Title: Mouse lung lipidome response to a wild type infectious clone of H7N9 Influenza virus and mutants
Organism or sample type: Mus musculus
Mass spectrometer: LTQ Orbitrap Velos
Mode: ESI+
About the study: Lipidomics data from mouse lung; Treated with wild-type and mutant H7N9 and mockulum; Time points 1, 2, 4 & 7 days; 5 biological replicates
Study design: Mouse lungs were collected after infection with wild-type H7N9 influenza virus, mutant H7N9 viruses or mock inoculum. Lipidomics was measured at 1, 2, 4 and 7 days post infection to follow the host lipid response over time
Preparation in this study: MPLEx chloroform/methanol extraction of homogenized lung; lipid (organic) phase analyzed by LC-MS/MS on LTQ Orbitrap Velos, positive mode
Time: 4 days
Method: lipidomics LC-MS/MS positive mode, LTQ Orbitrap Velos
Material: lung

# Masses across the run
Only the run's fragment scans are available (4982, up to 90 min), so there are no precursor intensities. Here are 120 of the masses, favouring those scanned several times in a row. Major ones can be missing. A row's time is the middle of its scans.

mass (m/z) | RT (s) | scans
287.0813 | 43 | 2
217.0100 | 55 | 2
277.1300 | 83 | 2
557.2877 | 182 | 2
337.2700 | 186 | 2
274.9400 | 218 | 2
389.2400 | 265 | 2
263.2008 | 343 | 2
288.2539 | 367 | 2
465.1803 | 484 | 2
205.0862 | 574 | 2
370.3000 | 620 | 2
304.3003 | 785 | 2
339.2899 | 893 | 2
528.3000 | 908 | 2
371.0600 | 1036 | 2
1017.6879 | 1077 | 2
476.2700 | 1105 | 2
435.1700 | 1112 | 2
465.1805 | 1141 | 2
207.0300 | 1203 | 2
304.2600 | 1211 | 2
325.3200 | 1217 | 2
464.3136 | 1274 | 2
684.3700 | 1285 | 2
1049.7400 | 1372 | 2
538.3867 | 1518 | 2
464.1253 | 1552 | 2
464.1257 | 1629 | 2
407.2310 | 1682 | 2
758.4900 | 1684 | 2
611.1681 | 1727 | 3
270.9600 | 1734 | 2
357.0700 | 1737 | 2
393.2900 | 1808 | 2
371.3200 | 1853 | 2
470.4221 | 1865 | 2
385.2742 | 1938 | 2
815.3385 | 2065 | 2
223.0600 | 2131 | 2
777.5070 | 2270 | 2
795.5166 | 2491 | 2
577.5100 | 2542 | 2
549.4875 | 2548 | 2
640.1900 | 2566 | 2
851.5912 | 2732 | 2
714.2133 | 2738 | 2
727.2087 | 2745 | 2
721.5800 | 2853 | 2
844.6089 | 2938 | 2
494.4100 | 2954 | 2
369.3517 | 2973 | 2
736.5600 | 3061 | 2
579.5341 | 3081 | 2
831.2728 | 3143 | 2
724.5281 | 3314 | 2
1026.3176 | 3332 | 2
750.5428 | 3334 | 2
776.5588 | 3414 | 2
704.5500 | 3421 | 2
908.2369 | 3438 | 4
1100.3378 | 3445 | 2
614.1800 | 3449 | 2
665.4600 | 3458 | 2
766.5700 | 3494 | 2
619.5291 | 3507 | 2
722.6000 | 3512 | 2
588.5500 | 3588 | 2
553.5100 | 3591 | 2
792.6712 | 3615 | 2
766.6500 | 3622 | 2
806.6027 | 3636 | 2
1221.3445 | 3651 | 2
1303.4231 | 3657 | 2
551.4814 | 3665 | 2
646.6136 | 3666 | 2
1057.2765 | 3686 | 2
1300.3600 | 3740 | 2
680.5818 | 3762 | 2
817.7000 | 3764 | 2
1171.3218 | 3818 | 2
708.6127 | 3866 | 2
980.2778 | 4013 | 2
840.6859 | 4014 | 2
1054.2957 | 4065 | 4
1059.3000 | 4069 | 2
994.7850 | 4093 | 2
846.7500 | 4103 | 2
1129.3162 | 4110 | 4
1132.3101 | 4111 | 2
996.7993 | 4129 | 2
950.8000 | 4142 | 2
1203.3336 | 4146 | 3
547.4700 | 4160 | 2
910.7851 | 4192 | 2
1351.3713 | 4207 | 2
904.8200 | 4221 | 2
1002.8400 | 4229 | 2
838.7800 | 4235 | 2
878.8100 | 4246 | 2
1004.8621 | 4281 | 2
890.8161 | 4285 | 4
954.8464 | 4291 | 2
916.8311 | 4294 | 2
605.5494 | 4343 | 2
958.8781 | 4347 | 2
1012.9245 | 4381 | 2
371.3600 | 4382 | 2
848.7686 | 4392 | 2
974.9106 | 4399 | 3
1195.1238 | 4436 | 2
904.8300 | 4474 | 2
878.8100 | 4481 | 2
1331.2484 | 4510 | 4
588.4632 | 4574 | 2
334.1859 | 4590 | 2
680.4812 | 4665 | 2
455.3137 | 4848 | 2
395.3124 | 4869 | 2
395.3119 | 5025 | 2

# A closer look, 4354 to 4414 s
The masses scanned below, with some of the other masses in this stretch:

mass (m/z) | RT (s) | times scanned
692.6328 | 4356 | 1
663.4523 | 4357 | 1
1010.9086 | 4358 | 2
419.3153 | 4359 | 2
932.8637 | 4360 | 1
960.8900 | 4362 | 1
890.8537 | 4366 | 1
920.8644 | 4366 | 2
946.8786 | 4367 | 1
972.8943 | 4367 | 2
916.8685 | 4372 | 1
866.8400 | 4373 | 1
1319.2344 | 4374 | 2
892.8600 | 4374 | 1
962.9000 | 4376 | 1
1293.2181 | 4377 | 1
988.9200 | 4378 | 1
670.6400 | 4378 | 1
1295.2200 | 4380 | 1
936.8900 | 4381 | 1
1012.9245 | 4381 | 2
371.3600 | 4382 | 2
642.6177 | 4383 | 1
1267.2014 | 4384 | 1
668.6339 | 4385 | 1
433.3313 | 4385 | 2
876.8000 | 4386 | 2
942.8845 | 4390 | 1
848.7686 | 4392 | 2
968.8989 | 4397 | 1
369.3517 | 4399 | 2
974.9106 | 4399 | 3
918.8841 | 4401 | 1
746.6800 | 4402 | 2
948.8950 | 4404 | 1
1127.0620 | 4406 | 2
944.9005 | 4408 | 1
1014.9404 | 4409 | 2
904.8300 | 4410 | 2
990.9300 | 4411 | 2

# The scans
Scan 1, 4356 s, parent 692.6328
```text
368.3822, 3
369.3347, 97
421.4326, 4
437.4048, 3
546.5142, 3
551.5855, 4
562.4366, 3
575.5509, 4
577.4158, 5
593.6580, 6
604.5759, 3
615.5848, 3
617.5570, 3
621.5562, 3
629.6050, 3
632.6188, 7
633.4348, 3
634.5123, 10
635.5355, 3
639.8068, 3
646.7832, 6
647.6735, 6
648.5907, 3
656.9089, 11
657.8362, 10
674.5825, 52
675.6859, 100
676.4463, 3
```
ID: Likely inorganic or metal-containing ion. Confidence 0.65.

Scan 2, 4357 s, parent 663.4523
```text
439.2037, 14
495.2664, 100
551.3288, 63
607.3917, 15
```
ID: Likely Tris(2,4-di-tert-butylphenyl)phosphate, CC(C)(C)c1ccc(OP(=O)(Oc2ccc(C(C)(C)C)cc2C(C)(C)C)Oc2ccc(C(C)(C)C)cc2C(C)(C)C)c(C(C)(C)C)c1 (C42H63O4P, [M+H]+). Confidence 0.80. Class: Organic phosphoric acids and derivatives.
Peaks: 439.2037 C26H32O4P+; 495.2664 C30H40O4P+; 551.3288 C34H48O4P+; 607.3917 C38H56O4P+
Ranked candidates for C42H63O4P [M+H]+: Tris(2,4-di-tert-butylphenyl)phosphate, CC(C)(C)c1ccc(OP(=O)(Oc2ccc(C(C)(C)C)cc2C(C)(C)C)Oc2ccc(C(C)(C)C)cc2C(C)(C)C)c(C(C)(C)C)c1, p=0.80; tris(3,5-ditert-butylphenyl) phosphate, CC(C)(C)c1cc(OP(=O)(Oc2cc(C(C)(C)C)cc(C(C)(C)C)c2)Oc2cc(C(C)(C)C)cc(C(C)(C)C)c2)cc(C(C)(C)C)c1, p=0.04; other, p=0.16

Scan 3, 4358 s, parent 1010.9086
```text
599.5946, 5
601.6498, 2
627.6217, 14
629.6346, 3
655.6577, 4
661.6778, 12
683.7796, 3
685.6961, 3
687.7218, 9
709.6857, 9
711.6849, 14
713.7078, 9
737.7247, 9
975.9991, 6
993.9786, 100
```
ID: Tentative composition C65H120NO6+. Much of the strong signal is not assigned to this ion.

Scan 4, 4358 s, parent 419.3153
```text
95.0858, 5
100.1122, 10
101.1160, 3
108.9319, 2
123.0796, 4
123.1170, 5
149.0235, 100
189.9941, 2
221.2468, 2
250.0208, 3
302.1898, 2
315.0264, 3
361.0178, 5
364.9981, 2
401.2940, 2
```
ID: Ion C26H43O4+, likely [M+H]+ of C26H42O4; structure open. Confidence 0.77. Class: Benzene and substituted derivatives.
Peaks: 95.0858 C7H11+; 123.1170 C9H15+; 149.0235 C8H5O3+
Ranked candidates for C26H42O4 [M+H]+: Diisononyl phthalate, CC(C)CCCCCCOC(=O)c1ccccc1C(=O)OCCCCCCC(C)C, p=0.09; Octyl decyl phthalate, CCCCCCCCCCOC(=O)c1ccccc1C(=O)OCCCCCCCC, p=0.06; 1-O-dodecyl 2-O-(4-methylpentyl) benzene-1,2-dicarboxylate, CCCCCCCCCCCCOC(=O)c1ccccc1C(=O)OCCCC(C)C, p=0.04; Dinonyl phthalate, CCCCCCCCCOC(=O)c1ccccc1C(=O)OCCCCCCCCC, p=0.04; Di(2-nonyl) phthalate, CCCCCCCC(C)OC(=O)c1ccccc1C(=O)OC(C)CCCCCCC, p=0.03; other, p=0.74

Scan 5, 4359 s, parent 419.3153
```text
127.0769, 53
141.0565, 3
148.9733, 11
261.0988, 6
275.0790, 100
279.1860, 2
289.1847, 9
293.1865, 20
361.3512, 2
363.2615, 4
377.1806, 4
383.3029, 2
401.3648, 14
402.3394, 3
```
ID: Tentative composition C26H43O4+. A better scan would help confirm this. Much of the strong signal is not assigned to this ion.

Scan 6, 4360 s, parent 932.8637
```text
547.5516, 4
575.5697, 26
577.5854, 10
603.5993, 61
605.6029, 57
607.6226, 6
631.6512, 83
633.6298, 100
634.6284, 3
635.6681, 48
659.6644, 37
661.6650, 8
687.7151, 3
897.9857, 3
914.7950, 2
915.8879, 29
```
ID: The ion is C59H114NO6+. A better scan would help confirm this.

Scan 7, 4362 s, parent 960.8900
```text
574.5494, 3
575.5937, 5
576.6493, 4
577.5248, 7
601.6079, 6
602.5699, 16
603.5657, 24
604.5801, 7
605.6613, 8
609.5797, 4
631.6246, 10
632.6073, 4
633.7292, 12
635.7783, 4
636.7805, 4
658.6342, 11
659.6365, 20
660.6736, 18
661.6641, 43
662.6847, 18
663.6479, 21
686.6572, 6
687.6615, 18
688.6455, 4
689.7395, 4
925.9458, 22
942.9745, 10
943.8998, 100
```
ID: Tentative composition C61H118NO6+. A better scan would help confirm this.

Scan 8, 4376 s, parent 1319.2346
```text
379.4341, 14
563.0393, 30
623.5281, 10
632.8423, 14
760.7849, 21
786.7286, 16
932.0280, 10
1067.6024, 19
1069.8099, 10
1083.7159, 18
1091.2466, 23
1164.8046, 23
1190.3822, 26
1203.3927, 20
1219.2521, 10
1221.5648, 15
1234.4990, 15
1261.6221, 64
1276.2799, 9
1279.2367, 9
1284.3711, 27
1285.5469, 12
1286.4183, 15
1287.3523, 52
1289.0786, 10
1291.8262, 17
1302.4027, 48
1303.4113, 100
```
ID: Tentative composition C90H160NO4+. This ion alone may not settle the call. Much of the strong signal is not assigned to this ion.

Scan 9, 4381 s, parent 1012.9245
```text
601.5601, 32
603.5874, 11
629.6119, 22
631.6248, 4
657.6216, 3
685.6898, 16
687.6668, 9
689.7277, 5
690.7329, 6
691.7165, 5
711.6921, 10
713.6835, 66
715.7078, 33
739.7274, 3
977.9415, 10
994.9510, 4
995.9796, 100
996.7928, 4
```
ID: Tentative composition C65H122NO6+.

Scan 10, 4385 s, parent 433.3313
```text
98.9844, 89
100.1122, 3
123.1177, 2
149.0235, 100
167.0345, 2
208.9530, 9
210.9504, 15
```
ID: Tentative composition C27H45O4+. Much of the strong signal is not assigned to this ion.

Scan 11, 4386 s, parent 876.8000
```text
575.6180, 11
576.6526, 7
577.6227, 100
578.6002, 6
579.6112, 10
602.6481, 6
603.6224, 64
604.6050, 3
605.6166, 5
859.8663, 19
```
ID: The ion is C55H106NO6+. A better scan would help confirm this.

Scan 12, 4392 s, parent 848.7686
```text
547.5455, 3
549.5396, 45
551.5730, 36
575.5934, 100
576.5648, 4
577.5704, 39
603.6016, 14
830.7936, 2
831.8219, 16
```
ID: The ion is C53H102NO6+. A better scan would help confirm this.

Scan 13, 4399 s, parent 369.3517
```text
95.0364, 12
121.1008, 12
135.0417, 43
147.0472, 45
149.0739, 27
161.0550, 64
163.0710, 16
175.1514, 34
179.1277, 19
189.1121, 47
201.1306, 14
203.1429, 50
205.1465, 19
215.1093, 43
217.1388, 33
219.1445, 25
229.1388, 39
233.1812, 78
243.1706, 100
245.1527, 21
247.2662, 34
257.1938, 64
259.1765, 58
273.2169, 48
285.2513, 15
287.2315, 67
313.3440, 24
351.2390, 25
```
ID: The ion is C27H45+. A better scan would help confirm this. Much of the strong signal is not assigned to this ion.

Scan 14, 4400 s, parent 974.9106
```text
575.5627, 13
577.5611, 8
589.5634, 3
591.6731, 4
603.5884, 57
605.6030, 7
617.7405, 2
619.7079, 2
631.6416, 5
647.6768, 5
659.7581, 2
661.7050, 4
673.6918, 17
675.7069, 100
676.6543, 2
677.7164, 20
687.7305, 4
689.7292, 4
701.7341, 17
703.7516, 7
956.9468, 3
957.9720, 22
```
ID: Tentative composition C62H120NO6+.

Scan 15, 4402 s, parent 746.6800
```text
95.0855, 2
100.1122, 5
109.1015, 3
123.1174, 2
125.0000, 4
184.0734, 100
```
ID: Small ions: 100.1122 C6H14N+. Ranked ion formulas (unconfirmed): C44H93NO5P+ 0.11.

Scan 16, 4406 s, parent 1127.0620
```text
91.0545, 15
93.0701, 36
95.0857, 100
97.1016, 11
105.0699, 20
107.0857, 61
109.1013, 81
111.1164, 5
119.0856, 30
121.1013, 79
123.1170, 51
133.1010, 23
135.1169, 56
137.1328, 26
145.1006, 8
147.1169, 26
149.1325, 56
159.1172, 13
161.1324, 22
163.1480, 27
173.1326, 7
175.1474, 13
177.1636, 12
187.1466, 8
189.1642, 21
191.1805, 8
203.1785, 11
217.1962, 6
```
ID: Tentative composition C80H136NO+. Confidence 0.62.
Peaks: 91.0545 C7H7+; 93.0701 C7H9+; 95.0857 C7H11+; 97.1016 C7H13+; 105.0699 C8H9+; 107.0857 C8H11+; 109.1013 C8H13+; 111.1164 C8H15+; 119.0856 C9H11+; 121.1013 C9H13+; 123.1170 C9H15+; 133.1010 C10H13+; 135.1169 C10H15+; 137.1328 C10H17+; 145.1006 C11H13+; 147.1169 C11H15+; 149.1325 C11H17+; 159.1172 C12H15+; 161.1324 C12H17+; 163.1480 C12H19+; 173.1326 C13H17+; 177.1636 C13H21+; 189.1642 C14H21+; 191.1805 C14H23+; 217.1962 C16H25+
Ranked candidates for C80H132O [M+NH4]+: Dolichol-16, CC(C)=CCCC(C)=CCCC(C)=CCCC(C)=CCCC(C)=CCCC(C)=CCCC(C)=CCCC(C)=CCCC(C)=CCCC(C)=CCCC(C)=CCCC(C)=CCCC(C)=CCCC(C)=CCCC(C)=CCCC(C)CCO, p=0.29; other, p=0.71

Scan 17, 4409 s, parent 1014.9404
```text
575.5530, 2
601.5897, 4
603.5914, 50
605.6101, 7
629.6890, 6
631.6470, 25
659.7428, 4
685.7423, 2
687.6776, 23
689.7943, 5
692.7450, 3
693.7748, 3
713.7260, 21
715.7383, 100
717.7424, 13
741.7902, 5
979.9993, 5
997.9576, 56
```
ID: Tentative composition C65H124NO6+. A better scan would help confirm this.

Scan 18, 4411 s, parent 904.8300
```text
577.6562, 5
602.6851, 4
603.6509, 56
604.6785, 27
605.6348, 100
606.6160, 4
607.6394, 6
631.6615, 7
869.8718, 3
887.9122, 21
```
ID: The ion is C57H110NO6+. A better scan would help confirm this.

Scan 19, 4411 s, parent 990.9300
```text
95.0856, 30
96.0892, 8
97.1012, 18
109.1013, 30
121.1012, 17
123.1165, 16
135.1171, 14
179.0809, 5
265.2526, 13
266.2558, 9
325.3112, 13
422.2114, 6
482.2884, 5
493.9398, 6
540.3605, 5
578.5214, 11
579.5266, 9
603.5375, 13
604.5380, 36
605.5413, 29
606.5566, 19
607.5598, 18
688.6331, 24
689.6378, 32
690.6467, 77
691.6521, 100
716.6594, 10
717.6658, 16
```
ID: Tentative composition C63H122NO6+. The selected precursor is its M+2 isotope peak.

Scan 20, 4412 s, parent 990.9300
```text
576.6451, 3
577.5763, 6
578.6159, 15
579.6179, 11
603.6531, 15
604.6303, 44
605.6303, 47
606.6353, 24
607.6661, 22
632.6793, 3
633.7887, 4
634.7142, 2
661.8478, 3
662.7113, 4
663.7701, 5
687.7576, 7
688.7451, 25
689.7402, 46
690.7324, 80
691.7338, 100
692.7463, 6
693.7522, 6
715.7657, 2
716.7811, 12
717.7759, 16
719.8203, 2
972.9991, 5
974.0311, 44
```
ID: Tentative composition C63H122NO6+. The selected precursor is its M+2 isotope peak.

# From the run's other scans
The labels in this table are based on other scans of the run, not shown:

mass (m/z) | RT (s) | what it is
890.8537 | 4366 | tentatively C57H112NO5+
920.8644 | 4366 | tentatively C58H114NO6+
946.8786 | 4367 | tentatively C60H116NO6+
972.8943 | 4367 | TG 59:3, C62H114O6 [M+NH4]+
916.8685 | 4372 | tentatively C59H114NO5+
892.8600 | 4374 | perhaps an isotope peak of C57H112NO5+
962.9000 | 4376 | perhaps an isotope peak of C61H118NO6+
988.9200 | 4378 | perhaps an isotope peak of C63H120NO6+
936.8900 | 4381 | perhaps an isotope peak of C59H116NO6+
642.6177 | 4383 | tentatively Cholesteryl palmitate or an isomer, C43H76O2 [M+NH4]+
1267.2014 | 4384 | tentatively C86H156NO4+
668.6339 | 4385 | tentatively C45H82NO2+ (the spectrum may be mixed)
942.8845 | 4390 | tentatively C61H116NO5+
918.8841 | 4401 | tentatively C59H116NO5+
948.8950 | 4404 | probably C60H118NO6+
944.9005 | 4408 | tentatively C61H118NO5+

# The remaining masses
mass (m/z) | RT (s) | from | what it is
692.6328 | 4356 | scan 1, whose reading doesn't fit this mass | unlabelled
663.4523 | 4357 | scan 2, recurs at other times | likely Tris(2,4-di-tert-butylphenyl)phosphate, C42H63O4P [M+H]+, usually a lab contaminant (perhaps background, or a peak's tail)
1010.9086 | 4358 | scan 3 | tentatively C65H120NO6+ (the spectrum may be mixed)
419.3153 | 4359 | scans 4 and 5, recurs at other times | probably C26H42O4 [M+H]+ (perhaps background, or a peak's tail)
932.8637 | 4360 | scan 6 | probably C59H114NO6+
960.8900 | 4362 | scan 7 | tentatively C61H118NO6+
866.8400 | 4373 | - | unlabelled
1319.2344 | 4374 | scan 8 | tentatively C90H160NO4+ (the spectrum may be mixed)
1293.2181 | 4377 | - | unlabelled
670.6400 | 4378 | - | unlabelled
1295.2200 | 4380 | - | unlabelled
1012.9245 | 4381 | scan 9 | tentatively C65H122NO6+
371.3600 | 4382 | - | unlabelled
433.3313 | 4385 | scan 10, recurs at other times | tentatively C27H45O4+ (the spectrum may be mixed) (perhaps background, or a peak's tail)
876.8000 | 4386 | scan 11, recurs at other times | probably C55H106NO6+ (perhaps background, or a peak's tail)
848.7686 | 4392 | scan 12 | probably C53H102NO6+
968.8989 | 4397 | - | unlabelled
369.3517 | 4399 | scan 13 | probably C27H45+ (the spectrum may be mixed)
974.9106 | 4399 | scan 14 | tentatively C62H120NO6+
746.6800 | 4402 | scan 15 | unlabelled
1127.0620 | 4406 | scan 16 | tentatively C80H136NO+
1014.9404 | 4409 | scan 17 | tentatively C65H124NO6+
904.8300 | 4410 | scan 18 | probably C57H110NO6+
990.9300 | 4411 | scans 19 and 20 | perhaps an isotope peak of C63H122NO6+